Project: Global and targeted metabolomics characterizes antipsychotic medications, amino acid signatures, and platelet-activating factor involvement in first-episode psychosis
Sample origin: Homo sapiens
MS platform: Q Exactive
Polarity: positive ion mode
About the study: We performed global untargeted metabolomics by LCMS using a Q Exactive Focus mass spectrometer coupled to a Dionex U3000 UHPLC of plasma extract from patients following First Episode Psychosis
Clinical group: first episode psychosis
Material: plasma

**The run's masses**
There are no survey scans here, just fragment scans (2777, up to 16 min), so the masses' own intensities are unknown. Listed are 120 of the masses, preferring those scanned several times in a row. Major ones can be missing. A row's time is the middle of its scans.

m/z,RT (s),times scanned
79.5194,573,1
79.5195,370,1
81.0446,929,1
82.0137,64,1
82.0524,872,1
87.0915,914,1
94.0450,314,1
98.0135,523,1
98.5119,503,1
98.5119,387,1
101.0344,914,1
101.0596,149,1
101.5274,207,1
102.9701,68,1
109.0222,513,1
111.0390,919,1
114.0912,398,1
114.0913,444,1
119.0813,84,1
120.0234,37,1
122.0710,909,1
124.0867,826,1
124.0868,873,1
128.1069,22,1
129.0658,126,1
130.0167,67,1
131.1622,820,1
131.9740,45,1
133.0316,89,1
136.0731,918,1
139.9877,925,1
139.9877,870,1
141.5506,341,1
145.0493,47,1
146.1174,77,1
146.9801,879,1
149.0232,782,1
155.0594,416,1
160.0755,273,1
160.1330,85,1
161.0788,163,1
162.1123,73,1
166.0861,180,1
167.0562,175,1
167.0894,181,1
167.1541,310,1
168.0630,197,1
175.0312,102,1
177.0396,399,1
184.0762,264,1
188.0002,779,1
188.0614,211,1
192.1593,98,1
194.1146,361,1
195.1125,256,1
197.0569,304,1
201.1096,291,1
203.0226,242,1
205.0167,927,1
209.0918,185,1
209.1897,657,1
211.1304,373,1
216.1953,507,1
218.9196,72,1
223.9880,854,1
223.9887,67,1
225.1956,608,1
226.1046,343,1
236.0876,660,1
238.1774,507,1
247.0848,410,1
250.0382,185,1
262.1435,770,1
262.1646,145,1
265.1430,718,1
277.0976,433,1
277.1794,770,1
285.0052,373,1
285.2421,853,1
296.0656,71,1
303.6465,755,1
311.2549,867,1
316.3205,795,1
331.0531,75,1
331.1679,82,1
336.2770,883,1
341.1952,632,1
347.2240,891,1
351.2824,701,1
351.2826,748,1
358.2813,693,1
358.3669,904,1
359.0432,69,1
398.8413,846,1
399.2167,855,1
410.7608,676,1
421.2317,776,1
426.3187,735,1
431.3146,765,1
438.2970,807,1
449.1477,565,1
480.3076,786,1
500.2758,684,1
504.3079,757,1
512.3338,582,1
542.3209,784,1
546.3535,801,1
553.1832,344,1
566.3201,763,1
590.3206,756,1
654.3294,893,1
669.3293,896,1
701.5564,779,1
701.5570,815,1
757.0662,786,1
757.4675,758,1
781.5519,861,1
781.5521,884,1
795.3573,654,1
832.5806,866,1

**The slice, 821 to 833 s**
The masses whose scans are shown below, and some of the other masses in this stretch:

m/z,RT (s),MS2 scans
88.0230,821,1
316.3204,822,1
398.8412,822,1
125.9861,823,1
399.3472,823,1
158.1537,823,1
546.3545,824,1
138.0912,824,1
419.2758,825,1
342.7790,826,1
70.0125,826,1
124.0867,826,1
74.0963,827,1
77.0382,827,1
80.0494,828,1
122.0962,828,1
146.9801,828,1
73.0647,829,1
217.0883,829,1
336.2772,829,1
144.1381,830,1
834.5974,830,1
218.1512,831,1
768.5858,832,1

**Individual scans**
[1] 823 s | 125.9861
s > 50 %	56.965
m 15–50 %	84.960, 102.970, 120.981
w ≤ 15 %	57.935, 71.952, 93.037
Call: Likely inorganic or metal-containing ion. (p = 0.80)

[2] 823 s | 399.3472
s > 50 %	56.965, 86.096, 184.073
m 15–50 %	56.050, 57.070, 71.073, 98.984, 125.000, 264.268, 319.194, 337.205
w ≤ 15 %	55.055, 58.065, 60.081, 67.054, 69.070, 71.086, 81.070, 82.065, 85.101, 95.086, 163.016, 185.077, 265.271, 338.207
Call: By mass alone: 95.086 C7H11+, 86.096 C5H12N+, 85.101 C6H13+, 82.065 C5H8N+, 81.070 C6H9+, 71.086 C5H11+, 69.070 C5H9+, 67.054 C5H7+, 60.081 C3H10N+, 58.065 C3H8N+, 57.070 C4H9+, 56.050 C3H6N+, 55.055 C4H7+. No confident formula. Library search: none.

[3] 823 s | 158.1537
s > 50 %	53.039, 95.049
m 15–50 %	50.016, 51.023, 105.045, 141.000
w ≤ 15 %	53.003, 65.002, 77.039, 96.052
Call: No confident formula. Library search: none.

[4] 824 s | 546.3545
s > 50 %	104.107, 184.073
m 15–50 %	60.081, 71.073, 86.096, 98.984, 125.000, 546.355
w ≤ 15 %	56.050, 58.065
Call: Tentatively the lipid LPC 20:3 (C28H52NO7P, [M+H]+). (p = 0.62).
Annotated peaks:
56.050 = C3H6N+
58.065 = C3H8N+
60.081 = C3H10N+
86.096 = C5H12N+
98.984 = H4O4P+
104.107 = C5H14NO+
125.000 = C2H6O4P+
184.073 = C5H15NO4P+
546.355 = C28H53NO7P+ (precursor)

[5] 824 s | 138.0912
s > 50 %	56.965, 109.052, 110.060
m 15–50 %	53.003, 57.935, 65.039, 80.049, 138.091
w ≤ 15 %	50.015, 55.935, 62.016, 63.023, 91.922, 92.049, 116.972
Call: [M+H]+ of C8H11NO; best candidate, uncertain: p-phenetidine, CCOc1ccc(N)cc1. (p = 0.61).
Annotated peaks:
53.003 = C3HO+ (loss of C5H11N)
63.023 = C5H3+ (loss of C3H9NO)
65.039 = C5H5+ (loss of C3H7NO)
80.049 = C5H6N+ (loss of C3H6O)
92.049 = C6H6N+ (loss of C2H6O)
109.052 = C6H7NO+•
110.060 = C6H8NO+ (loss of C2H4)
138.091 = C8H12NO+ (precursor)
Structure candidates for C8H11NO [M+H]+, most likely first:
p-phenetidine, CCOc1ccc(N)cc1: 61%
o-phenetidine, CCOc1ccccc1N: 5%
something else: 34%

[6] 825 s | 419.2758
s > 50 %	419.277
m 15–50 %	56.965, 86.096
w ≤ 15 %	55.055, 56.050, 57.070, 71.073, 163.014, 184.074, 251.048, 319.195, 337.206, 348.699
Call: By mass alone: 86.096 C5H12N+, 57.070 C4H9+, 56.050 C3H6N+, 55.055 C4H7+. No confident formula. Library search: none.

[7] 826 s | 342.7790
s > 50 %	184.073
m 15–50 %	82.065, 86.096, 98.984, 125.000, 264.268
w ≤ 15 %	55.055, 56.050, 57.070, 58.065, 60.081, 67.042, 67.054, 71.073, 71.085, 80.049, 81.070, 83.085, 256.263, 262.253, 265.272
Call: By mass alone: 86.096 C5H12N+, 82.065 C5H8N+, 80.049 C5H6N+, 71.085 C5H11+, 67.054 C5H7+, 60.081 C3H10N+, 58.065 C3H8N+, 57.070 C4H9+, 56.050 C3H6N+, 55.055 C4H7+. No confident formula. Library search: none.

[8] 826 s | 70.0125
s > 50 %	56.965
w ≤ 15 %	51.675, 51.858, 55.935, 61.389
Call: Likely inorganic or metal-containing ion. (p = 0.80)

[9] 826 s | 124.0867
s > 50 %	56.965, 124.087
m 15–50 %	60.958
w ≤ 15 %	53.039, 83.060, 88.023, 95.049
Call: Likely inorganic or metal-containing ion. (p = 0.80)

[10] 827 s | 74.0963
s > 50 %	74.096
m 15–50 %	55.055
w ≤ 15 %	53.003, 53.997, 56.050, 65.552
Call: Best ion formula, uncertain: C4H12N+.

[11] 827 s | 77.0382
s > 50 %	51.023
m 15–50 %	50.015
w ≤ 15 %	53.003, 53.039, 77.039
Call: [M+H-H2O]+ of C6H6O; best candidate, uncertain: Phenol, Oc1ccccc1. (p = 0.67).
Annotated peaks:
50.015 = C4H2+•
51.023 = C4H3+ (loss of C2H2)
77.039 = C6H5+ (precursor)
Structure candidates for C6H6O [M+H-H2O]+, most likely first:
Phenol, Oc1ccccc1: 67%
something else: 33%

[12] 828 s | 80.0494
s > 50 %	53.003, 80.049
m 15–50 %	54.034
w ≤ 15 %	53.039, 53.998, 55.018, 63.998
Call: Ion formula C5H6N+; adduct and structure open. A better scan would help confirm this. Some main peaks are unassigned, so the spectrum may be mixed.

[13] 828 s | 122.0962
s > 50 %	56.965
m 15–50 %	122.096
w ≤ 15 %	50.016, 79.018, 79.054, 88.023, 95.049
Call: Ion formula C8H12N+; adduct and structure open. A better scan would help confirm this. Some main peaks are unassigned, so the spectrum may be mixed.

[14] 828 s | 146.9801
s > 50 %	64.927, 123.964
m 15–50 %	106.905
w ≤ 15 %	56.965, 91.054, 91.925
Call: Likely inorganic or metal-containing ion. (p = 0.80)

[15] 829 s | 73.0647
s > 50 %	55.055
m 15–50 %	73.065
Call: C4H9O+; most likely C4H8O as [M+H]+. No structure assigned. (p = 0.77). Class: Organooxygen compounds.
Annotated peaks:
55.055 = C4H7+ (loss of H2O)
73.065 = C4H9O+ (precursor)
Structure candidates for C4H8O [M+H]+, most likely first:
2-methylpropanal, CC(C)C=O: 35%
Butanone, CCC(C)=O: 16%
Butanal, CCCC=O: 10%
something else: 39%

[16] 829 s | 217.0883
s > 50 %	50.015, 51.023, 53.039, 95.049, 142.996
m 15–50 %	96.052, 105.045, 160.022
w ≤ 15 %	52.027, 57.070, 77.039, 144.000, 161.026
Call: By mass alone: 95.049 C6H7O+, 57.070 C4H9+, 53.039 C4H5+, 51.023 C4H3+. Candidate ion formulas, none certain: C10H17O3S+ 0.10. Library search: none.

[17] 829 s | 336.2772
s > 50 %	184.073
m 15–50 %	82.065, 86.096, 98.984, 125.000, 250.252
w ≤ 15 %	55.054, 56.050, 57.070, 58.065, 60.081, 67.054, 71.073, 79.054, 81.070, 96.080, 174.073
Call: By mass alone: 86.096 C5H12N+, 82.065 C5H8N+, 81.070 C6H9+, 79.054 C6H7+, 67.054 C5H7+, 60.081 C3H10N+, 58.065 C3H8N+, 57.070 C4H9+, 56.050 C3H6N+, 55.054 C4H7+. No confident formula. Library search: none.

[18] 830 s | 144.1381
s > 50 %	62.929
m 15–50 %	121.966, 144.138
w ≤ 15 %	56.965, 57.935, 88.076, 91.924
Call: Ion formula C8H18NO+; adduct and structure open. A better scan would help confirm this. Some main peaks are unassigned, so the spectrum may be mixed.

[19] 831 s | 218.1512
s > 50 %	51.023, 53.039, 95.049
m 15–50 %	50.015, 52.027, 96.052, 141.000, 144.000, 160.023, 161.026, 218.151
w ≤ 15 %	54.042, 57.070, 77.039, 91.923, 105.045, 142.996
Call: C12H21NNaO+; most likely C12H21NO as [M+Na]+. No structure assigned. Another ion of the same compound would help confirm this. (p = 0.70).
Annotated peaks:
50.015 = C4H2+•
51.023 = C4H3+
53.039 = C4H5+
57.070 = C4H9+
77.039 = C6H5+
95.049 = C6H7O+
218.151 = C12H21NNaO+ (precursor)

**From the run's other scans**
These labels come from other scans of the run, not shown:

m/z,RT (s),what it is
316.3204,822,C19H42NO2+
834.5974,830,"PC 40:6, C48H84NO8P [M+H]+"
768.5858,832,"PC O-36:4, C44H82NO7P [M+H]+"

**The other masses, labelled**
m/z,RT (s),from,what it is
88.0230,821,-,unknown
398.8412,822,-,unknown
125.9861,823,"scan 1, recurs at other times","probably an inorganic or metal-containing ion (perhaps background, or a peak's tail)"
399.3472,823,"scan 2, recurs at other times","unknown (perhaps background, or a peak's tail)"
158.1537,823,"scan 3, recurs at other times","unknown (perhaps background, or a peak's tail)"
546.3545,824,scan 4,"tentatively LPC 20:3, C28H52NO7P [M+H]+"
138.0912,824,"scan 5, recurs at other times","tentatively p-phenetidine, C8H11NO [M+H]+ (perhaps background, or a peak's tail)"
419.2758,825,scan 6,unknown
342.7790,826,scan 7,unknown
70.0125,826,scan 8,probably an inorganic or metal-containing ion
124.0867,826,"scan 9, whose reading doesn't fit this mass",unknown
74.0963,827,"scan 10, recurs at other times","tentatively C4H12N+ (perhaps background, or a peak's tail)"
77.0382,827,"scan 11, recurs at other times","tentatively Phenol, C6H6O [M+H-H2O]+ (perhaps background, or a peak's tail)"
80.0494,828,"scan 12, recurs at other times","probably C5H6N+ (the spectrum may be mixed) (perhaps background, or a peak's tail)"
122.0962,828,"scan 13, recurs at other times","probably C8H12N+ (the spectrum may be mixed) (perhaps background, or a peak's tail)"
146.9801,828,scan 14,probably an inorganic or metal-containing ion
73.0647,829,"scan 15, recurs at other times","probably C4H8O [M+H]+ (perhaps background, or a peak's tail)"
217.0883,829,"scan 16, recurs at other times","unknown (perhaps background, or a peak's tail)"
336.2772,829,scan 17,unknown
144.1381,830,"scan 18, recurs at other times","probably C8H18NO+ (the spectrum may be mixed) (perhaps background, or a peak's tail)"
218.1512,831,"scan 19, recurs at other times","probably C12H21NO [M+Na]+ (perhaps background, or a peak's tail)"